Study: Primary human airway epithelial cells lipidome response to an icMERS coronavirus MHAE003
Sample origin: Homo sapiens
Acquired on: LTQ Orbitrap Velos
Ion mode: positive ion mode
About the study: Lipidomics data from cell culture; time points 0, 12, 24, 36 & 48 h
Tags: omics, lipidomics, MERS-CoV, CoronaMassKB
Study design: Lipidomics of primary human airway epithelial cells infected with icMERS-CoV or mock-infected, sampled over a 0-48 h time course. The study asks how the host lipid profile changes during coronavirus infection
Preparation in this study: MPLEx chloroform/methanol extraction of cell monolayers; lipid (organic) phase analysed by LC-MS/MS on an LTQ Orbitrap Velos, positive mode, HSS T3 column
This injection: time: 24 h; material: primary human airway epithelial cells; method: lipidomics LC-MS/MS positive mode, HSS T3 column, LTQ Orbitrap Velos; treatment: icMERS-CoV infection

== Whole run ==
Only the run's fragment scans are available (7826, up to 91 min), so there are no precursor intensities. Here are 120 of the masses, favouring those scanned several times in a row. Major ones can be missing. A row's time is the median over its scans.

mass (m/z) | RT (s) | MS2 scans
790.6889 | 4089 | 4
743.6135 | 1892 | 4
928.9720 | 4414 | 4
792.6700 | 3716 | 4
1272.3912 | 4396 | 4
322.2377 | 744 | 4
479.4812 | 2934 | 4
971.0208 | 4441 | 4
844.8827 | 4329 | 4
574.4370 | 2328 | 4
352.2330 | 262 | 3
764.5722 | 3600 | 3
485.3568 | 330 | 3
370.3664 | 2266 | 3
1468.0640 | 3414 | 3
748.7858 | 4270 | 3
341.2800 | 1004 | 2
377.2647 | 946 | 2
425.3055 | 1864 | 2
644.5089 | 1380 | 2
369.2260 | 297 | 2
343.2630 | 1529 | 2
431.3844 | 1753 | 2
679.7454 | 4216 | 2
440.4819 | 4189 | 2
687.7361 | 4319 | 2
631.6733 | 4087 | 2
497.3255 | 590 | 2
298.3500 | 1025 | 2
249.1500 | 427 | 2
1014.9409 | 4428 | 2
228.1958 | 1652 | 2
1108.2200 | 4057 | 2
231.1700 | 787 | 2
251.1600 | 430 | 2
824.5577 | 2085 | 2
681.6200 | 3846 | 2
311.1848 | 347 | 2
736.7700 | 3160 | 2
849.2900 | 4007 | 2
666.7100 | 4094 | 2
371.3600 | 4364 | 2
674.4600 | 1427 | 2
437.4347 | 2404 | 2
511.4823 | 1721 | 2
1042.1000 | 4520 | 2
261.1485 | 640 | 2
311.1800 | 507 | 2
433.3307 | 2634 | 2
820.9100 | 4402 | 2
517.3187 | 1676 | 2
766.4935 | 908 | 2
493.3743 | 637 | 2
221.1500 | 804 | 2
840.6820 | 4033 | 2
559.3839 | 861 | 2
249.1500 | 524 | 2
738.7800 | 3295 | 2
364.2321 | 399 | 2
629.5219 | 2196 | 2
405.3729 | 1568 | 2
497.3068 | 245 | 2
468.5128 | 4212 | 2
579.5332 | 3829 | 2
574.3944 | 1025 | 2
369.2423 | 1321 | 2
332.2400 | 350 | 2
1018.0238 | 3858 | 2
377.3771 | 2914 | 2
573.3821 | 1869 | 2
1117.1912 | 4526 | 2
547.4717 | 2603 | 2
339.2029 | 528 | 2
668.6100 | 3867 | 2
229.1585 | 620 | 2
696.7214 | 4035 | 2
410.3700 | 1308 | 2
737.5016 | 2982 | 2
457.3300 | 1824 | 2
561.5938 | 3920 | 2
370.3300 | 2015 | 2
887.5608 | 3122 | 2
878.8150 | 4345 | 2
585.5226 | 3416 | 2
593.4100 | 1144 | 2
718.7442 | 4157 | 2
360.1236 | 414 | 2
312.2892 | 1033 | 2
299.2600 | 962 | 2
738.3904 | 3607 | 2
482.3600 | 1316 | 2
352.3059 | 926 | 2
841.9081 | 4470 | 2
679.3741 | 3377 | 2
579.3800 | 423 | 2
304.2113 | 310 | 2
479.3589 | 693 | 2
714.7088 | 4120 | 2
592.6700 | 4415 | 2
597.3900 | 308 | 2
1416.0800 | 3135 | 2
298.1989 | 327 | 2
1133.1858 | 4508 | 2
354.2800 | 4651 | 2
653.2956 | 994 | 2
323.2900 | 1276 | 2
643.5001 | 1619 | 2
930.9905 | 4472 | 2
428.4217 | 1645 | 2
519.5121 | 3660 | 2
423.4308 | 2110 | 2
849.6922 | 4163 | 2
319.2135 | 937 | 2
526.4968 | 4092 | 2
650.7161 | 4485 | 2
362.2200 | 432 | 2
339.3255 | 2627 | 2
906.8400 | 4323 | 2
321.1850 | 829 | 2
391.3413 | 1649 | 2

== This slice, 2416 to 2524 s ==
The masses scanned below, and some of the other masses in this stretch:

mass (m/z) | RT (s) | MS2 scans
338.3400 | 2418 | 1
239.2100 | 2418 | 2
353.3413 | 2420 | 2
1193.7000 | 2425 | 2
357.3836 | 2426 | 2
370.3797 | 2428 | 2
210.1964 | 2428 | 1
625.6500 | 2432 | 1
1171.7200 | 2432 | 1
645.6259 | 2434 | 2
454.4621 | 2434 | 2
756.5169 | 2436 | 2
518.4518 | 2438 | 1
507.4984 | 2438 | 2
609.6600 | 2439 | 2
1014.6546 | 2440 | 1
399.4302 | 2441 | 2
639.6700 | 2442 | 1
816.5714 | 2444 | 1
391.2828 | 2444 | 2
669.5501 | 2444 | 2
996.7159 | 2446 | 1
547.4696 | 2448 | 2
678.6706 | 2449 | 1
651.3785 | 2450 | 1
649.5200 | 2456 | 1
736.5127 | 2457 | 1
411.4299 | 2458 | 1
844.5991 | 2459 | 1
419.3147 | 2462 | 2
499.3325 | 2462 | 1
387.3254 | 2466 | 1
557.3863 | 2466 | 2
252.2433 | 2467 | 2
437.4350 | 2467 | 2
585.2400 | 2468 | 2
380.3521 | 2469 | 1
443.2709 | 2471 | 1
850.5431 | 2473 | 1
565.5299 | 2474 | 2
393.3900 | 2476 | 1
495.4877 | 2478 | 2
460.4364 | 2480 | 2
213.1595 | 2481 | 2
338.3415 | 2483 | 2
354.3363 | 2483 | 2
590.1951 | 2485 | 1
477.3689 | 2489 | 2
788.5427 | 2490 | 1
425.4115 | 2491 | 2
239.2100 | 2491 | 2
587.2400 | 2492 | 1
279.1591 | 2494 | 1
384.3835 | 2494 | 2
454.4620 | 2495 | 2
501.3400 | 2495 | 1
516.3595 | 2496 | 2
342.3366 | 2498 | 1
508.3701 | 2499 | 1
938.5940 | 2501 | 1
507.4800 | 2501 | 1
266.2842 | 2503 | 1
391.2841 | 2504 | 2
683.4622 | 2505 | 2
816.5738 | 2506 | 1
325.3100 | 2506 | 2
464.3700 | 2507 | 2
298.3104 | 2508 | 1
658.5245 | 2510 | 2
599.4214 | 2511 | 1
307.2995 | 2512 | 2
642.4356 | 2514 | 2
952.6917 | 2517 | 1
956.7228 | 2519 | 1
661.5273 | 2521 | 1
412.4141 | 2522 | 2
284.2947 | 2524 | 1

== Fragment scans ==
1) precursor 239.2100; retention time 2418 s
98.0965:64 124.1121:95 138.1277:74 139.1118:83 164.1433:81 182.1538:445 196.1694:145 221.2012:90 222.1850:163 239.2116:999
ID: Composition C14H27N2O+; not identified further.
Peak formulas, by exact mass:
- m/z 98.0965 C6H12N+
- m/z 124.1121 C8H14N+
- m/z 138.1277 C9H16N+
- m/z 139.1118 C9H15O+
- m/z 164.1433 C11H18N+ loss of C3H9NO
- m/z 182.1538 C11H20NO+ loss of C3H7N
- m/z 196.1694 C12H22NO+ loss of C2H5N
- m/z 221.2012 C14H25N2+ loss of H2O
- m/z 222.1850 C14H24NO+ loss of NH3
- m/z 239.2116 C14H27N2O+ precursor

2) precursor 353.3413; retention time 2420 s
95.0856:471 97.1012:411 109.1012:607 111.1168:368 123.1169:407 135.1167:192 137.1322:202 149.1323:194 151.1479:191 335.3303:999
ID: Likely formula C23H44O2 ([M+H]+, ion C23H45O2+).
Peak formulas, by exact mass:
- m/z 95.0856 C7H11+
- m/z 97.1012 C7H13+
- m/z 109.1012 C8H13+
- m/z 111.1168 C8H15+
- m/z 123.1169 C9H15+
- m/z 135.1167 C10H15+
- m/z 137.1322 C10H17+
- m/z 149.1323 C11H17+
- m/z 151.1479 C11H19+
- m/z 335.3303 C23H43O+ loss of H2O

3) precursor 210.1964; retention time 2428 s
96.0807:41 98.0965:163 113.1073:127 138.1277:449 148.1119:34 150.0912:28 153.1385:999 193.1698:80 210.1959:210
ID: Likely formula C12H23N3 ([M+H]+, ion C12H24N3+).
Peak formulas, by exact mass:
- m/z 96.0807 C6H10N+
- m/z 98.0965 C6H12N+
- m/z 113.1073 C6H13N2+ loss of C6H11N
- m/z 138.1277 C9H16N+ loss of C3H8N2
- m/z 153.1385 C9H17N2+ loss of C3H7N
- m/z 193.1698 C12H21N2+ loss of NH3
- m/z 210.1959 C12H24N3+ precursor

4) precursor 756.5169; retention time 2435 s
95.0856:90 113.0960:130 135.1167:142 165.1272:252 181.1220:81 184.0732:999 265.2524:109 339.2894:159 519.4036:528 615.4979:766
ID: Composition C41H75NO9P+; not identified further. Class: Glycerophospholipids.
Peak formulas, by exact mass:
- m/z 95.0856 C7H11+
- m/z 113.0960 C7H13O+
- m/z 135.1167 C10H15+
- m/z 165.1272 C11H17O+
- m/z 181.1220 C11H17O2+
- m/z 184.0732 C5H15NO4P+
- m/z 265.2524 C18H33O+
- m/z 339.2894 C21H39O3+
- m/z 519.4036 C32H55O5+
- m/z 615.4979 C39H67O5+

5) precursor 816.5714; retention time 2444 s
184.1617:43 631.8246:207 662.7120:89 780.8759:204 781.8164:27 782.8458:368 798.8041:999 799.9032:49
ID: Best ion formula, uncertain: C44H83NO10P+. This scan alone may not settle the call. Some main peaks are unassigned, so the spectrum may be mixed.

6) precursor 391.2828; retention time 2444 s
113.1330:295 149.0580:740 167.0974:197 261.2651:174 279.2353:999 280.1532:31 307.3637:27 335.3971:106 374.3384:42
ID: Best ion formula, uncertain: C24H39O4+. This scan alone may not settle the call. Some main peaks are unassigned, so the spectrum may be mixed.

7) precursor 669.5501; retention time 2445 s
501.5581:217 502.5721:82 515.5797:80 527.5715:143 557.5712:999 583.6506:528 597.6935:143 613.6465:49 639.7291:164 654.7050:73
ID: Likely inorganic or metal-containing ion.

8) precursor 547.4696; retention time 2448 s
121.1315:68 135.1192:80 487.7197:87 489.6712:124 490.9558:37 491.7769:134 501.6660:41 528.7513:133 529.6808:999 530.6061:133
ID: Composition C35H63O4+; not identified further. This scan alone may not settle the call.

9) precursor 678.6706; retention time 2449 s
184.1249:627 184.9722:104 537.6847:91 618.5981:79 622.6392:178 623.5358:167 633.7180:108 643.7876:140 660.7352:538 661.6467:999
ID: Likely inorganic or metal-containing ion.

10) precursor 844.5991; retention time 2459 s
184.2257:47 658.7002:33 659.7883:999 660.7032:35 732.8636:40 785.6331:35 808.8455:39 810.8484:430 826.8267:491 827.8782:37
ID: Best ion formula, uncertain: C46H87NO10P+. This scan alone may not settle the call. Some main peaks are unassigned, so the spectrum may be mixed.

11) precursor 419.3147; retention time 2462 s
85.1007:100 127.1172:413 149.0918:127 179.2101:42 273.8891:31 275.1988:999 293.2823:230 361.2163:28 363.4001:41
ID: Composition C26H43O4+; not identified further. This scan alone may not settle the call.

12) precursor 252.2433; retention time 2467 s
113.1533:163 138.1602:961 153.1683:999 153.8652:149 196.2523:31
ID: Composition C15H30N3+; not identified further. This scan alone may not settle the call. Some main peaks are unassigned, so the spectrum may be mixed.

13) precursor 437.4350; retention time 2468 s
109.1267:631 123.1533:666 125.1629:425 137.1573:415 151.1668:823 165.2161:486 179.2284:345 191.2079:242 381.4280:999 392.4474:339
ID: Composition C29H57O2+; not identified further. This scan alone may not settle the call. Some main peaks are unassigned, so the spectrum may be mixed.

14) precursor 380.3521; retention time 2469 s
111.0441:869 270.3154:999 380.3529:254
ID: Likely formula C24H45NO2 ([M+H]+, ion C24H46NO2+).
Peak formulas, by exact mass:
- m/z 111.0441 C6H7O2+
- m/z 270.3154 C18H40N+
- m/z 380.3529 C24H46NO2+ precursor
Structure candidates for C24H45NO2 [M+H]+, most likely first:
- CCCCCCCCCCCCCCCCCCNCc1ccc(CO)o1 (in silico) (23%)
- something else (77%)

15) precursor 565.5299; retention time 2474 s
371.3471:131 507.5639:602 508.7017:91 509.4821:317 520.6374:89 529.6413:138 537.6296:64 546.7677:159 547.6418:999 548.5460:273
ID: Likely inorganic or metal-containing ion.

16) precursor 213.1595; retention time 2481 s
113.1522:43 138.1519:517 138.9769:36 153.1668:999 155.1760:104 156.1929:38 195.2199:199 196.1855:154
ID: Best ion formula, uncertain: C11H21N2O2+. Some main peaks are unassigned, so the spectrum may be mixed.

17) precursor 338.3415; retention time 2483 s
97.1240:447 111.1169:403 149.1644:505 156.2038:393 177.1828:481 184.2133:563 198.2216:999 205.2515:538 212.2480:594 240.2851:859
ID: Best ion formula, uncertain: C22H44NO+. Some main peaks are unassigned, so the spectrum may be mixed.

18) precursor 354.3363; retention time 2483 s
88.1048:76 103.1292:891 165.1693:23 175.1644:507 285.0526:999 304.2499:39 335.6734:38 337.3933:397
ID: Best ion formula, uncertain: C22H44NO2+. This scan alone may not settle the call. Some main peaks are unassigned, so the spectrum may be mixed.

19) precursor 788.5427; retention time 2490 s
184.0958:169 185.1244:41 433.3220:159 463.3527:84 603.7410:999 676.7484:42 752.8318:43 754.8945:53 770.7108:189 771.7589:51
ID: Best ion formula, uncertain: C42H79NO10P+. This scan alone may not settle the call. Some main peaks are unassigned, so the spectrum may be mixed.

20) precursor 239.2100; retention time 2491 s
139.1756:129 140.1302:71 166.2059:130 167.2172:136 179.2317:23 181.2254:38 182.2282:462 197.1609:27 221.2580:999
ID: Composition C14H27N2O+; not identified further. This scan alone may not settle the call. Some main peaks are unassigned, so the spectrum may be mixed.

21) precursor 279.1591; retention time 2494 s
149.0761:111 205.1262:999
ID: Best ion formula, uncertain: C16H23O4+. Some main peaks are unassigned, so the spectrum may be mixed.

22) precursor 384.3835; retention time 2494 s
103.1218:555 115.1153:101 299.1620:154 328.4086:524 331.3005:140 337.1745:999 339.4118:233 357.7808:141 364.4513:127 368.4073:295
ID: Best ion formula, uncertain: C24H50NO2+. Some main peaks are unassigned, so the spectrum may be mixed.

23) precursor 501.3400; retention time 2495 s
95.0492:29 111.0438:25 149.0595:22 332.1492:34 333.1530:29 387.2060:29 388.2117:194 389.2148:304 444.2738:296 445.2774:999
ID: Neutral losses: C4H8 to 445.2774. Ranked ion formulas (unconfirmed): C27H49O8+ 0.39.

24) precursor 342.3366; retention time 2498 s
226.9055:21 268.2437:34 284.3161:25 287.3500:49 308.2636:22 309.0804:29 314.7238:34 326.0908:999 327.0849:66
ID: Best ion formula, uncertain: C21H44NO2+. This scan alone may not settle the call. Some main peaks are unassigned, so the spectrum may be mixed.

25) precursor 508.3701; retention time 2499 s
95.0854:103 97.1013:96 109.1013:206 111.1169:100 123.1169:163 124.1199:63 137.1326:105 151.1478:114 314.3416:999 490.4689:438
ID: Low-mass fragments fit 151.1478 C11H19+, 137.1326 C10H17+, 123.1169 C9H15+, 111.1169 C8H15+, 109.1013 C8H13+, 97.1013 C7H13+, 95.0854 C7H11+.

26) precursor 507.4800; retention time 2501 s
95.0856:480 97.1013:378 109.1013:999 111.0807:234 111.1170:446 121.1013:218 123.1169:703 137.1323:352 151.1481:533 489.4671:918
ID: Low-mass fragments fit 151.1481 C11H19+, 137.1323 C10H17+, 123.1169 C9H15+, 121.1013 C9H13+, 111.1170 C8H15+, 111.0807 C7H11O+, 109.1013 C8H13+, 97.1013 C7H13+, 95.0856 C7H11+.

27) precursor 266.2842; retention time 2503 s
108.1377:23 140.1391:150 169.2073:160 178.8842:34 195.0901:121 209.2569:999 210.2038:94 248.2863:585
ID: Best ion formula, uncertain: C18H36N+. This scan alone may not settle the call. Some main peaks are unassigned, so the spectrum may be mixed.

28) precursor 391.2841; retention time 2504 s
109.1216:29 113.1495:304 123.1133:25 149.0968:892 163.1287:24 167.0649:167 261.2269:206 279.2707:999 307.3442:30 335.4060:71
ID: Best ion formula, uncertain: C24H39O4+.

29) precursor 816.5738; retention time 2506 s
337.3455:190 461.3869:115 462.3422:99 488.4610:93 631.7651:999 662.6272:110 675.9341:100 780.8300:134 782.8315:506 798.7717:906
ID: Best ion formula, uncertain: C44H83NO10P+. This scan alone may not settle the call. Some main peaks are unassigned, so the spectrum may be mixed.

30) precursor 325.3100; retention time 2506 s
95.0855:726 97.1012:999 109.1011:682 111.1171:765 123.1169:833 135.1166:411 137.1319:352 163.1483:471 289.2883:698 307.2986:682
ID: Likely formula C21H40O2 ([M+H]+, ion C21H41O2+).
Peak formulas, by exact mass:
- m/z 95.0855 C7H11+
- m/z 97.1012 C7H13+
- m/z 109.1011 C8H13+
- m/z 111.1171 C8H15+
- m/z 123.1169 C9H15+
- m/z 135.1166 C10H15+
- m/z 137.1319 C10H17+
- m/z 163.1483 C12H19+
- m/z 289.2883 C21H37+ loss of 2 H2O
- m/z 307.2986 C21H39O+ loss of H2O

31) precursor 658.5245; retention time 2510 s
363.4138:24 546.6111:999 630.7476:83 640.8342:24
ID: Likely inorganic or metal-containing ion. This scan alone may not settle the call.

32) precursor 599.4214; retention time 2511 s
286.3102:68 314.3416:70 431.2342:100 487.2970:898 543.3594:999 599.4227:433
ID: Likely formula C37H59O4P ([M+H]+, ion C37H60O4P+).
Peak formulas, by exact mass:
- m/z 431.2342 C25H36O4P+
- m/z 487.2970 C29H44O4P+
- m/z 543.3594 C33H52O4P+ loss of C4H8
- m/z 599.4227 C37H60O4P+ precursor

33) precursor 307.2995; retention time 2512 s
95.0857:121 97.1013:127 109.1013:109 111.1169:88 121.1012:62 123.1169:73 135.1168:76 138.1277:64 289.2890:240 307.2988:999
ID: Composition C21H39O+; not identified further.
Peak formulas, by exact mass:
- m/z 95.0857 C7H11+
- m/z 97.1013 C7H13+
- m/z 109.1013 C8H13+
- m/z 111.1169 C8H15+
- m/z 121.1012 C9H13+
- m/z 123.1169 C9H15+
- m/z 135.1168 C10H15+
- m/z 289.2890 C21H37+ loss of H2O
- m/z 307.2988 C21H39O+ precursor

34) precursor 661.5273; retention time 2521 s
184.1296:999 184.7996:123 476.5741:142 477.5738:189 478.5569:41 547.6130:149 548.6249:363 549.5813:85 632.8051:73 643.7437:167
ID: Likely inorganic or metal-containing ion.

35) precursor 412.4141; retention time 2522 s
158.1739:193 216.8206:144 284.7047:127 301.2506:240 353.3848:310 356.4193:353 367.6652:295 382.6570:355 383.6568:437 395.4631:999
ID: Composition C26H54NO2+; not identified further. This scan alone may not settle the call. Some main peaks are unassigned, so the spectrum may be mixed.

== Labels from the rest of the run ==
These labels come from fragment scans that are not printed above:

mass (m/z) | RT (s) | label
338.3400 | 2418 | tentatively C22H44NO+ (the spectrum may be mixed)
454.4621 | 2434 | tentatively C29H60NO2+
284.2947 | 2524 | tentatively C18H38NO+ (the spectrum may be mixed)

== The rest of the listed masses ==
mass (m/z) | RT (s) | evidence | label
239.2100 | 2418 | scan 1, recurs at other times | C14H27N2O+ (perhaps background, or a peak's tail)
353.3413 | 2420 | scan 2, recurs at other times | probably C23H44O2 [M+H]+ (perhaps background, or a peak's tail)
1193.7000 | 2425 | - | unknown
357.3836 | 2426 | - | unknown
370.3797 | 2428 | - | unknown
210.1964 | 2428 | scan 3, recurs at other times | probably C12H23N3 [M+H]+ (perhaps background, or a peak's tail)
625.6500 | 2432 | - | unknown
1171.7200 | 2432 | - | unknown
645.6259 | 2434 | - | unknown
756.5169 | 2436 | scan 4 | C41H75NO9P+
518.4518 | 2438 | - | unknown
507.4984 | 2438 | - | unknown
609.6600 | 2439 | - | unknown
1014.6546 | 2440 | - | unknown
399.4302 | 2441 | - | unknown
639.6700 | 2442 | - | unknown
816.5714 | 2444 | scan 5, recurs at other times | tentatively C44H83NO10P+ (the spectrum may be mixed) (perhaps background, or a peak's tail)
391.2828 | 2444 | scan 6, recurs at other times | tentatively C24H39O4+ (the spectrum may be mixed) (perhaps background, or a peak's tail)
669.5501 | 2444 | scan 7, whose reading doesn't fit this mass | unknown
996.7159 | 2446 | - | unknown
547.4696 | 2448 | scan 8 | probably C35H63O4+
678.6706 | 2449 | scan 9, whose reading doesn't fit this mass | unknown
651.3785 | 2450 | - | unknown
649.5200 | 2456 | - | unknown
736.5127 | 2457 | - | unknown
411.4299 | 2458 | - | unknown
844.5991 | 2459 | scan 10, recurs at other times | tentatively C46H87NO10P+ (the spectrum may be mixed) (perhaps background, or a peak's tail)
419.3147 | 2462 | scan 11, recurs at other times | probably C26H43O4+ (perhaps background, or a peak's tail)
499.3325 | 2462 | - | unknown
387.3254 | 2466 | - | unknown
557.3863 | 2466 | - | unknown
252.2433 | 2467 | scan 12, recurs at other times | probably C15H30N3+ (the spectrum may be mixed) (perhaps background, or a peak's tail)
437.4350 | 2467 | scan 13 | probably C29H57O2+ (the spectrum may be mixed)
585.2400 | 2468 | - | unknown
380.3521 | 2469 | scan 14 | probably C24H45NO2 [M+H]+
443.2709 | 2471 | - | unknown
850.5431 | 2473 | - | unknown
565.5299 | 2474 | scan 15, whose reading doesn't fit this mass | unknown
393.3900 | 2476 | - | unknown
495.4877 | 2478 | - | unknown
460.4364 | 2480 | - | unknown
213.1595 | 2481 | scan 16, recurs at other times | tentatively C11H21N2O2+ (the spectrum may be mixed) (perhaps background, or a peak's tail)
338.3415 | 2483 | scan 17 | tentatively C22H44NO+ (the spectrum may be mixed)
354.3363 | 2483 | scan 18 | tentatively C22H44NO2+ (the spectrum may be mixed)
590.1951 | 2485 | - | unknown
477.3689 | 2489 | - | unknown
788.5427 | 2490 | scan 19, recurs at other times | tentatively C42H79NO10P+ (the spectrum may be mixed) (perhaps background, or a peak's tail)
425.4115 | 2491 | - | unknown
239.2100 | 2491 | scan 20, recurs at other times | probably C14H27N2O+ (the spectrum may be mixed) (perhaps background, or a peak's tail)
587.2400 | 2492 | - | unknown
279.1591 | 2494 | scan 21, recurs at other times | tentatively C16H23O4+ (the spectrum may be mixed) (perhaps background, or a peak's tail)
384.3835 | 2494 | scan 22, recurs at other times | tentatively C24H50NO2+ (the spectrum may be mixed) (perhaps background, or a peak's tail)
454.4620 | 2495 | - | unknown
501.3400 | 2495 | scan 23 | unknown
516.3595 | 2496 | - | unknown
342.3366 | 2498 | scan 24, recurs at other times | tentatively C21H44NO2+ (the spectrum may be mixed) (perhaps background, or a peak's tail)
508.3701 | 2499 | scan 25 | unknown
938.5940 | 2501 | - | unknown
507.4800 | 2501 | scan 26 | unknown
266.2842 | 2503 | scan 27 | tentatively C18H36N+ (the spectrum may be mixed)
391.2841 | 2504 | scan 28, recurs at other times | tentatively C24H39O4+ (perhaps background, or a peak's tail)
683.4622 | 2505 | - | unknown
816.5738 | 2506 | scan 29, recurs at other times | tentatively C44H83NO10P+ (the spectrum may be mixed) (perhaps background, or a peak's tail)
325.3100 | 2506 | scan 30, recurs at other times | probably C21H40O2 [M+H]+ (perhaps background, or a peak's tail)
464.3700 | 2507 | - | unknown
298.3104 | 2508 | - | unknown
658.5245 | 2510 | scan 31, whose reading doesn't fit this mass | unknown
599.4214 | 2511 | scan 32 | probably C37H59O4P [M+H]+
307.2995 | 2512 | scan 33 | C21H39O+
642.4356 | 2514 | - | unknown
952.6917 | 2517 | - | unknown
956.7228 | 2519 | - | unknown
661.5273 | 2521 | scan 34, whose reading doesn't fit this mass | unknown
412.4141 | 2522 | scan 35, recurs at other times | probably C26H54NO2+ (the spectrum may be mixed) (perhaps background, or a peak's tail)